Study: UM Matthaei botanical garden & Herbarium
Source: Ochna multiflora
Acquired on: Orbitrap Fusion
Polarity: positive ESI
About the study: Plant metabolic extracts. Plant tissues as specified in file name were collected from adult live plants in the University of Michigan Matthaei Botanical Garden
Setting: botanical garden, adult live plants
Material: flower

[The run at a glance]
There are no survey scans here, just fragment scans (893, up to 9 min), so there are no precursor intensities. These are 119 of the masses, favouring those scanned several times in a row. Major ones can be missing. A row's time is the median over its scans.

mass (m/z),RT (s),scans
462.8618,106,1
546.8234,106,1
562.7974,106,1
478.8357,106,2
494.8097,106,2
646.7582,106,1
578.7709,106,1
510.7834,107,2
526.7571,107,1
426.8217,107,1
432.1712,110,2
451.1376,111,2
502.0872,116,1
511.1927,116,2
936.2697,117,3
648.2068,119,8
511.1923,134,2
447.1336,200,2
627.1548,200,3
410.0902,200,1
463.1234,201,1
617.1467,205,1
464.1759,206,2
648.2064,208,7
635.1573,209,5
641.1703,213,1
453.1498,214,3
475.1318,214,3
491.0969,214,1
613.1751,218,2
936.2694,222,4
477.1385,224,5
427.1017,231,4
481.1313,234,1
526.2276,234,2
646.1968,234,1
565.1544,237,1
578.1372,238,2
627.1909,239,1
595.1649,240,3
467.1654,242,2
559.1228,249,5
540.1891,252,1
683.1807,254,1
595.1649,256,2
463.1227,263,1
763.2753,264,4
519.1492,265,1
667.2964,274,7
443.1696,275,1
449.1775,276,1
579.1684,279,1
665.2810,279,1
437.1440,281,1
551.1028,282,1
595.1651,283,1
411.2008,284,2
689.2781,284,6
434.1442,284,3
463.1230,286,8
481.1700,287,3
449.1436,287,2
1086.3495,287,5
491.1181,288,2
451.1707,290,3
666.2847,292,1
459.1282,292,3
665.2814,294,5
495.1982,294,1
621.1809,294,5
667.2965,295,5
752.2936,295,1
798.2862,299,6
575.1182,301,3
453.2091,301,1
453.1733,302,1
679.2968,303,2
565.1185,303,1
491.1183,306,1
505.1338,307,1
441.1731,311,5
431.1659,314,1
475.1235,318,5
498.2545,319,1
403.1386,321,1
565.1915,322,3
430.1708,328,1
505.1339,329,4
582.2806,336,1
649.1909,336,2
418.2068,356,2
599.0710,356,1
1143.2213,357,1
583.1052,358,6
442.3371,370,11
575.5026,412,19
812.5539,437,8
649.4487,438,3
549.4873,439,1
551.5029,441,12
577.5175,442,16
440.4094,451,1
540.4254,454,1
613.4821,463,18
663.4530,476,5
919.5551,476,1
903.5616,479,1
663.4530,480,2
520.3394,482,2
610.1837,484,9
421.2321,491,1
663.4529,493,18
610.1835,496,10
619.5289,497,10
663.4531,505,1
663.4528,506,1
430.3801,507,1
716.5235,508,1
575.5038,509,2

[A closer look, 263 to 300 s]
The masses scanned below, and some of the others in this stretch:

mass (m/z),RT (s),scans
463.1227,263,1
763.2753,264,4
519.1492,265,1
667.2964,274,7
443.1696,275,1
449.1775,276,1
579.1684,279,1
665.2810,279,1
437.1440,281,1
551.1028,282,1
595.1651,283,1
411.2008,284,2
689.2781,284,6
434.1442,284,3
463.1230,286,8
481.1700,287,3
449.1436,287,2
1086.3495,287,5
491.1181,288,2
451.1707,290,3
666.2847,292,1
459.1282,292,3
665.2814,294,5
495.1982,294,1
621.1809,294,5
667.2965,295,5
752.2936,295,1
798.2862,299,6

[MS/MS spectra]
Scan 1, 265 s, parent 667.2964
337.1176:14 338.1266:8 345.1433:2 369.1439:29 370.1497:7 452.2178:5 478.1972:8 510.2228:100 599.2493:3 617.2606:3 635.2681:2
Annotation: C34H43N4O10+; most likely C34H42N4O10 as [M+H]+. No structure assigned. (p = 0.86). Class: Tetrapyrroles and derivatives.
Assigned peaks: 337.1176 = C19H17N2O4+; 369.1439 = C20H21N2O5+; 452.2178 = C25H30N3O5+; 478.1972 = C26H28N3O6+; 510.2228 = C27H32N3O7+
Ranked candidates for C34H42N4O10 [M+H]+: COC(=O)C1C(=O)c2c([nH]c(CC3NC(=O)C(C)=C3CCO)c2C)C1c1[nH]c(CC2NC(=O)C(C(O)CO)=C2C)c(C)c1CCC(=O)O (in silico): 16%; none of these: 84%

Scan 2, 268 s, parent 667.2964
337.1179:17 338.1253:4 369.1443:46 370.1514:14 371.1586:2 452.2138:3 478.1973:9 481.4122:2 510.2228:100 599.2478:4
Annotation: C34H43N4O10+; most likely C34H42N4O10 as [M+H]+. No structure assigned. A better scan would help confirm this. (p = 0.82).
Assigned peaks: 337.1179 = C19H17N2O4+; 338.1253 = C16H20NO7+; 369.1443 = C20H21N2O5+; 370.1514 = C17H24NO8+; 478.1973 = C26H28N3O6+; 510.2228 = C27H32N3O7+
Ranked candidates for C34H42N4O10 [M+H]+: COC(=O)C1C(=O)C2=C(C)C(CC3NC(=O)C(C)=C3CCO)=NC2C1c1[nH]c(CC2NC(=O)C(C(O)CO)=C2C)c(C)c1CCC(=O)O: 13%; none of these: 87%

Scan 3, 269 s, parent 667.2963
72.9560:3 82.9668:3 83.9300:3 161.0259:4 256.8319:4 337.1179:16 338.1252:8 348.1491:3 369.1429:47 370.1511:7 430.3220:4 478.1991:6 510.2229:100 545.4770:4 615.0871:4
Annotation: C34H43N4O10+; most likely C34H42N4O10 as [M+H]+. No structure assigned. A better scan would help confirm this. (p = 0.85).
Assigned peaks: 337.1179 = C19H17N2O4+; 338.1252 = C16H20NO7+; 369.1429 = C17H23NO8+•; 370.1511 = C17H24NO8+; 510.2229 = C27H32N3O7+
Ranked candidates for C34H42N4O10 [M+H]+: COC(=O)C1C(=O)C2=C(C)C(CC3NC(=O)C(C)=C3CCO)=NC2C1c1[nH]c(CC2NC(=O)C(C(O)CO)=C2C)c(C)c1CCC(=O)O: 13%; none of these: 87%

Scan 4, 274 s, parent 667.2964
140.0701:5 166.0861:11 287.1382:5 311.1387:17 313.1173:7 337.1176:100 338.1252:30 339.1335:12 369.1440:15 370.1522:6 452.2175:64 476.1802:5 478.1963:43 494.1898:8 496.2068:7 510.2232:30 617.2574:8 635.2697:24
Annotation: C34H43N4O10+; most likely C34H42N4O10 as [M+H]+. No structure assigned. (p = 0.86).
Assigned peaks: 140.0701 = C7H10NO2+; 166.0861 = C9H12NO2+; 287.1382 = C16H19N2O3+; 311.1387 = C18H19N2O3+; 313.1173 = C17H17N2O4+; 337.1176 = C19H17N2O4+; 338.1252 = C16H20NO7+; 339.1335 = C19H19N2O4+; 369.1440 = C20H21N2O5+; 452.2175 = C25H30N3O5+; 476.1802 = C26H26N3O6+; 478.1963 = C26H28N3O6+; 496.2068 = C26H30N3O7+; 510.2232 = C27H32N3O7+; 635.2697 = C33H39N4O9+ (CH4O lost)
Ranked candidates for C34H42N4O10 [M+H]+: COC(=O)C1C(=O)C2=C(C)C(CC3NC(=O)C(C)=C3CCO)=NC2C1c1[nH]c(CC2NC(=O)C(C(O)CO)=C2C)c(C)c1CCC(=O)O: 14%; none of these: 86%

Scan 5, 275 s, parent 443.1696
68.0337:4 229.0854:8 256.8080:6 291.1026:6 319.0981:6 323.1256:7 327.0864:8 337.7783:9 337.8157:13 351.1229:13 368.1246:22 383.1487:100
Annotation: Composition C24H27O8+; not identified further. (p = 1.00).
Assigned peaks: 229.0854 = C14H13O3+; 291.1026 = C19H15O3+; 327.0864 = C18H15O6+; 351.1229 = C21H19O5+ (C3H8O3 lost); 368.1246 = C21H20O6+•; 383.1487 = C22H23O6+ (C2H4O2 lost)

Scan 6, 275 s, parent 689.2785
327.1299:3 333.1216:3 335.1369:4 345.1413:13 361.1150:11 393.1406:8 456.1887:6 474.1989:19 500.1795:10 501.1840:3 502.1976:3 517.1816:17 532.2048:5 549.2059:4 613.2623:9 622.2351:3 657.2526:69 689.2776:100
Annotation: Best ion formula, uncertain: C34H42N4NaO10+. (p = 0.66).
Assigned peaks: 333.1216 = C18H18N2NaO3+; 474.1989 = C25H29N3NaO5+; 532.2048 = C27H31N3NaO7+; 613.2623 = C32H38N4NaO7+ (C2H4O3 lost); 657.2526 = C33H38N4NaO9+ (CH4O lost); 689.2776 = precursor

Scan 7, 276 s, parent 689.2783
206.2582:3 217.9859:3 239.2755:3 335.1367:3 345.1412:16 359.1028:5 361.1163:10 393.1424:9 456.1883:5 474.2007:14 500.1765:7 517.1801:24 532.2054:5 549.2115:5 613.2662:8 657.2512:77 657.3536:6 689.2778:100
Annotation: Best ion formula, uncertain: C34H42N4NaO10+. (p = 0.66).
Assigned peaks: 532.2054 = C27H31N3NaO7+; 657.2512 = C33H38N4NaO9+ (CH4O lost); 689.2778 = precursor

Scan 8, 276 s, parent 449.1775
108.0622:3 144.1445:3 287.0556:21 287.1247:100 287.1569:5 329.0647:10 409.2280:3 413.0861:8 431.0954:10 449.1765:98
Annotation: Best ion formula, uncertain: C21H30NaO9+. A better scan would help confirm this. (p = 0.69).
Assigned peaks: 287.1247 = C15H20NaO4+; 449.1765 = precursor

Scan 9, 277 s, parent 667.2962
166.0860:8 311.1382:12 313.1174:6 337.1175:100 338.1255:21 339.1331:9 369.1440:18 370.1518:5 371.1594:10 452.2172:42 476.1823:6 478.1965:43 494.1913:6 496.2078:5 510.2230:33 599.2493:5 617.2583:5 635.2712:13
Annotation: C34H43N4O10+; most likely C34H42N4O10 as [M+H]+. No structure assigned. (p = 0.88).
Assigned peaks: 166.0860 = C9H12NO2+; 311.1382 = C18H19N2O3+; 313.1174 = C17H17N2O4+; 337.1175 = C19H17N2O4+; 338.1255 = C16H20NO7+; 339.1331 = C19H19N2O4+; 369.1440 = C20H21N2O5+; 370.1518 = C17H24NO8+; 371.1594 = C20H23N2O5+; 452.2172 = C25H30N3O5+; 476.1823 = C26H26N3O6+; 478.1965 = C26H28N3O6+; 494.1913 = C26H28N3O7+; 496.2078 = C26H30N3O7+; 510.2230 = C27H32N3O7+; 599.2493 = C33H35N4O7+; 617.2583 = C33H37N4O8+; 635.2712 = C33H39N4O9+ (CH4O lost)
Ranked candidates for C34H42N4O10 [M+H]+: COC(=O)C1C(=O)C2=C(C)C(CC3NC(=O)C(C)=C3CCO)=NC2C1c1[nH]c(CC2NC(=O)C(C(O)CO)=C2C)c(C)c1CCC(=O)O: 14%; none of these: 86%

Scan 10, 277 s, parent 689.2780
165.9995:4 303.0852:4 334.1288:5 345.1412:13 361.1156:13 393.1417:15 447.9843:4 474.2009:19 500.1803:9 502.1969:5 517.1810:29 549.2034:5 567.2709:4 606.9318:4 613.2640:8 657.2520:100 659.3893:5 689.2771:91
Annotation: Best ion formula, uncertain: C34H42N4NaO10+. (p = 0.66).
Assigned peaks: 334.1288 = C17H20NO6+; 549.2034 = C33H29N2O6+; 657.2520 = C33H38N4NaO9+ (CH4O lost); 689.2771 = precursor

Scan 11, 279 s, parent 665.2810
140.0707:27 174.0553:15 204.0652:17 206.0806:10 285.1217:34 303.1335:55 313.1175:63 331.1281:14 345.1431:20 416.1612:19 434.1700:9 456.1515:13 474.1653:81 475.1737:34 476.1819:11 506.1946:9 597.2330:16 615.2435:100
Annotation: Best ion formula, uncertain: C34H41N4O10+. (p = 0.56).
Assigned peaks: 140.0707 = C7H10NO2+; 174.0553 = C10H8NO2+; 204.0652 = C11H10NO3+; 206.0806 = C11H12NO3+; 285.1217 = C13H19NO6+•; 303.1335 = C16H19N2O4+; 313.1175 = C17H17N2O4+; 331.1281 = C17H19N2O5+; 345.1431 = C18H21N2O5+; 416.1612 = C24H22N3O4+; 434.1700 = C24H24N3O5+; 474.1653 = C26H24N3O6+; 476.1819 = C26H26N3O6+; 597.2330 = C33H33N4O7+; 615.2435 = C33H35N4O8+

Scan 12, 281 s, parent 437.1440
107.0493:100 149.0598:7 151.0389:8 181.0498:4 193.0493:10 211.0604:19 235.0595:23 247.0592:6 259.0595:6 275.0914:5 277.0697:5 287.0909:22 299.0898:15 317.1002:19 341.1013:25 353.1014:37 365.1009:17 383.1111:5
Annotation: Likely Nothofagin, O=C(CCc1ccc(O)cc1)c1c(O)cc(O)c(C2OC(CO)C(O)C(O)C2O)c1O or a close isomer (C21H24O10, [M+H]+). (p = 0.74). Class: Linear 1,3-diarylpropanoids.
Assigned peaks: 107.0493 = C7H7O+; 149.0598 = C9H9O2+; 151.0389 = C8H7O3+; 181.0498 = C9H9O4+; 193.0493 = C10H9O4+; 211.0604 = C10H11O5+; 235.0595 = C12H11O5+; 247.0592 = C13H11O5+; 259.0595 = C14H11O5+; 275.0914 = C15H15O5+; 277.0697 = C14H13O6+; 287.0909 = C16H15O5+; 341.1013 = C19H17O6+; 353.1014 = C20H17O6+; 365.1009 = C21H17O6+; 383.1111 = C21H19O7+ (3 H2O lost)
Ranked candidates for C21H24O10 [M+H]+: Nothofagin, O=C(CCc1ccc(O)cc1)c1c(O)cc(O)c(C2OC(CO)C(O)C(O)C2O)c1O: 47%; Phloridzin, O=C(CCc1ccc(O)cc1)c1c(O)cc(O)cc1OC1OC(CO)C(O)C(O)C1O: 3%; none of these: 50%

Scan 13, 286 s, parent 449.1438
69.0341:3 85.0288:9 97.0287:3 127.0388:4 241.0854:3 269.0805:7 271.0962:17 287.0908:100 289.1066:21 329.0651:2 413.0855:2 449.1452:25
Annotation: Best ion formula, uncertain: C22H25O10+. (p = 0.76).
Assigned peaks: 85.0288 = C4H5O2+; 269.0805 = C16H13O4+; 271.0962 = C16H15O4+; 287.0908 = C16H15O5+; 289.1066 = C16H17O5+; 449.1452 = precursor

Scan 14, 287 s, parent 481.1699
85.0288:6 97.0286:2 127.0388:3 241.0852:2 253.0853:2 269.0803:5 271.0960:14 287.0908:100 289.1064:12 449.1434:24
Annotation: C23H29O11+; most likely C23H28O11 as [M+H]+. No structure assigned. (p = 0.91).
Assigned peaks: 85.0288 = C4H5O2+; 269.0803 = C16H13O4+; 271.0960 = C16H15O4+; 287.0908 = C16H15O5+; 289.1064 = C16H17O5+; 449.1434 = C22H25O10+ (CH4O lost)

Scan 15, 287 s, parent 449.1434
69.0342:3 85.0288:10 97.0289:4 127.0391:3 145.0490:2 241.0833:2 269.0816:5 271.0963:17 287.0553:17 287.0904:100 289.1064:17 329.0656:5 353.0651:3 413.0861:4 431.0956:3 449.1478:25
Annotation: Best ion formula, uncertain: C22H25O10+. (p = 0.76).
Assigned peaks: 85.0288 = C4H5O2+; 97.0289 = C5H5O2+; 269.0816 = C16H13O4+; 271.0963 = C16H15O4+; 287.0553 = C15H11O6+; 287.0904 = C16H15O5+; 289.1064 = C16H17O5+; 329.0656 = C17H13O7+; 449.1478 = precursor
Ranked candidates for C22H24O10 [M+H]+: COc1cc(OC2OC(CO)C(O)C(O)C2O)c2c(O)c3c(cc2c1)CC(C)=COC3=O: 6%; Quinquangulin-6-glucoside, COc1cc(OC2OC(CO)C(O)C(O)C2O)c2c(O)c3c(=O)cc(C)oc3cc2c1C: 5%; none of these: 89%

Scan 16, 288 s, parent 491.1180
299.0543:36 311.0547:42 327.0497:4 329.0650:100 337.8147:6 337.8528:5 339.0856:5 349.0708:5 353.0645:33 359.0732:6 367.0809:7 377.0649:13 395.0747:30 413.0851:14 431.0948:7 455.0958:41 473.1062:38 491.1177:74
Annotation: [M+H]+ of C23H22O12; a weak lead is CC(=O)OCC1OC(c2c(O)cc(O)c3c(=O)cc(-c4ccc(O)c(O)c4)oc23)C(O)C(O)C1O or something close to it. (p = 0.52). Class: Flavonoids.
Assigned peaks: 299.0543 = C16H11O6+; 311.0547 = C17H11O6+; 327.0497 = C17H11O7+; 329.0650 = C17H13O7+; 339.0856 = C19H15O6+; 349.0708 = C20H13O6+; 353.0645 = C19H13O7+; 367.0809 = C20H15O7+; 377.0649 = C21H13O7+; 395.0747 = C21H15O8+; 413.0851 = C21H17O9+ (C2H6O3 lost); 455.0958 = C23H19O10+ (2 H2O lost); 473.1062 = C23H21O11+ (H2O lost); 491.1177 = precursor

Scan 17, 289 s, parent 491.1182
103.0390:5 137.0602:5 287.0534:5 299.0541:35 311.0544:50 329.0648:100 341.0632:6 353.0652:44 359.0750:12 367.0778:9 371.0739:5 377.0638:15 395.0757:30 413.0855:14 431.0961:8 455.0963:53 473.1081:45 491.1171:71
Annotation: [M+H]+ of C23H22O12; a weak lead is CC(=O)OCC1OC(c2c(O)cc(O)c3c(=O)cc(-c4ccc(O)c(O)c4)oc23)C(O)C(O)C1O or something close to it. (p = 0.52). Class: Flavonoids.
Assigned peaks: 103.0390 = C4H7O3+; 137.0602 = C8H9O2+; 299.0541 = C16H11O6+; 311.0544 = C17H11O6+; 329.0648 = C17H13O7+; 353.0652 = C19H13O7+; 359.0750 = C18H15O8+; 395.0757 = C21H15O8+; 413.0855 = C21H17O9+ (C2H6O3 lost); 431.0961 = C21H19O10+ (C2H4O2 lost); 455.0963 = C23H19O10+ (2 H2O lost); 473.1081 = C23H21O11+ (H2O lost); 491.1171 = precursor

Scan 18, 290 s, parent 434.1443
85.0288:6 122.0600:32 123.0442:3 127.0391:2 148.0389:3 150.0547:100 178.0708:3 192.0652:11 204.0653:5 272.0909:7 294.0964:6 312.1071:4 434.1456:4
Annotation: Composition C21H24NO9+; not identified further. (p = 1.00). Class: Organooxygen compounds.
Assigned peaks: 85.0288 = C4H5O2+; 122.0600 = C7H8NO+; 150.0547 = C8H8NO2+; 192.0652 = C10H10NO3+; 204.0653 = C11H10NO3+; 272.0909 = C15H14NO4+; 294.0964 = C14H16NO6+; 312.1071 = C14H18NO7+; 434.1456 = precursor

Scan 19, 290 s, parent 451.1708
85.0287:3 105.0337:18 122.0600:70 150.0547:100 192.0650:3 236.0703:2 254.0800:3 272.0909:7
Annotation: C21H27N2O9+; most likely C21H23NO9 as [M+NH4]+. No structure assigned. (p = 0.97). Class: Organooxygen compounds.
Assigned peaks: 105.0337 = C7H5O+; 122.0600 = C7H8NO+; 150.0547 = C8H8NO2+; 272.0909 = C15H14NO4+

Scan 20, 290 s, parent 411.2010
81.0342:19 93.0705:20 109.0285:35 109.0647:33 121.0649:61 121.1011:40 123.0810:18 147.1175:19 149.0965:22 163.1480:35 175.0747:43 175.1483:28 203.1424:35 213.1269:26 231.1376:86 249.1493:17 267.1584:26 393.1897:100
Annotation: Best ion formula, uncertain: C21H31O8+. (p = 0.81).
Assigned peaks: 81.0342 = C5H5O+; 93.0705 = C7H9+; 109.0285 = C6H5O2+; 109.0647 = C7H9O+; 121.0649 = C8H9O+; 121.1011 = C9H13+; 123.0810 = C8H11O+; 147.1175 = C11H15+; 149.0965 = C10H13O+; 163.1480 = C12H19+; 175.0747 = C11H11O2+; 175.1483 = C13H19+; 203.1424 = C14H19O+; 213.1269 = C15H17O+; 231.1376 = C15H19O2+; 249.1493 = C15H21O3+; 267.1584 = C15H23O4+; 393.1897 = C21H29O7+ (H2O lost)

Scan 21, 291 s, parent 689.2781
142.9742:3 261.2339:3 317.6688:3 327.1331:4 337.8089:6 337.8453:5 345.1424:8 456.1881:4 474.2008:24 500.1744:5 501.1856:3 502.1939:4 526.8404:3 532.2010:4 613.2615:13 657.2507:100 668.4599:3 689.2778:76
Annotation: Best ion formula, uncertain: C34H42N4NaO10+. (p = 0.66).
Assigned peaks: 657.2507 = C33H38N4NaO9+ (CH4O lost); 689.2778 = precursor

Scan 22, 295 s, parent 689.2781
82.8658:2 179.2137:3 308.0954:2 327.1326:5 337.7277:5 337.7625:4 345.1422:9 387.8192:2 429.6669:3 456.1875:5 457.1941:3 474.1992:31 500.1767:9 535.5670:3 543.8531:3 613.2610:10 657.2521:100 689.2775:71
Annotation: Best ion formula, uncertain: C34H42N4NaO10+. (p = 0.66).
Assigned peaks: 474.1992 = C25H29N3NaO5+; 657.2521 = C33H38N4NaO9+ (CH4O lost); 689.2775 = precursor

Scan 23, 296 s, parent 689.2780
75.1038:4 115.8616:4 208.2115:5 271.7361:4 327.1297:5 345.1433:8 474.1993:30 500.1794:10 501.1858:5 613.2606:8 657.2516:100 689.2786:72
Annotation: Best ion formula, uncertain: C34H42N4NaO10+. (p = 0.66).
Assigned peaks: 474.1993 = C25H29N3NaO5+; 500.1794 = C26H27N3NaO6+; 657.2516 = C33H38N4NaO9+ (CH4O lost); 689.2786 = precursor

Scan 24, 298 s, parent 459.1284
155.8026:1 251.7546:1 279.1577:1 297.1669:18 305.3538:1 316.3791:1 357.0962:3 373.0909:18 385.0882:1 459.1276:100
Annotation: C21H24NaO10+; most likely C21H24O10 as [M+Na]+. No structure assigned. A better scan would help confirm this. (p = 0.74).
Assigned peaks: 385.0882 = C18H18NaO8+ (C3H6O2 lost); 459.1276 = precursor
Ranked candidates for C21H24O10 [M+Na]+: COc1cc(C(=O)OCc2ccc(OC3OC(CO)C(O)C(O)C3O)cc2)ccc1O: 13%; COc1cc(C(=O)OCc2ccccc2OC2OC(CO)C(O)C(O)C2O)ccc1O: 5%; none of these: 82%

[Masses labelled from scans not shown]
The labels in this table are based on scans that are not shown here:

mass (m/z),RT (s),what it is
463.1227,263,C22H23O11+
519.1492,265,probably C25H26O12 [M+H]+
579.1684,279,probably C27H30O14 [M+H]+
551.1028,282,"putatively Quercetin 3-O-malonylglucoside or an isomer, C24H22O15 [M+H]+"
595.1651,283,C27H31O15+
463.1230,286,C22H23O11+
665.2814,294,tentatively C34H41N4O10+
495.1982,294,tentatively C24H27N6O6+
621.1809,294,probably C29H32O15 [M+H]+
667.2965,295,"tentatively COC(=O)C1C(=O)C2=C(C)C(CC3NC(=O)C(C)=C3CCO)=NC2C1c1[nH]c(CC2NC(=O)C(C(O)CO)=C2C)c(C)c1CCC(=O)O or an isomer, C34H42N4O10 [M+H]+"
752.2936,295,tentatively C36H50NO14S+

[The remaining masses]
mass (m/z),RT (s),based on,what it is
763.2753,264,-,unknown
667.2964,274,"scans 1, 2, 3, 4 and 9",probably C34H42N4O10 [M+H]+
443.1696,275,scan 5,C24H27O8+
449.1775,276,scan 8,tentatively C21H30NaO9+
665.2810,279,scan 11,tentatively C34H41N4O10+
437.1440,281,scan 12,"likely Nothofagin or an isomer, C21H24O10 [M+H]+"
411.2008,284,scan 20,tentatively C21H31O8+
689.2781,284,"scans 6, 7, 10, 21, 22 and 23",tentatively C34H42N4NaO10+
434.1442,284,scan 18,C21H24NO9+
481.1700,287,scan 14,probably C23H28O11 [M+H]+
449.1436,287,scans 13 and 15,tentatively C22H25O10+
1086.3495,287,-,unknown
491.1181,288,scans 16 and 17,"tentatively CC(=O)OCC1OC(c2c(O)cc(O)c3c(=O)cc(-c4ccc(O)c(O)c4)oc23)C(O)C(O)C1O or an isomer, C23H22O12 [M+H]+"
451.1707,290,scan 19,probably C21H23NO9 [M+NH4]+
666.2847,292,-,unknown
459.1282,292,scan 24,probably C21H24O10 [M+Na]+
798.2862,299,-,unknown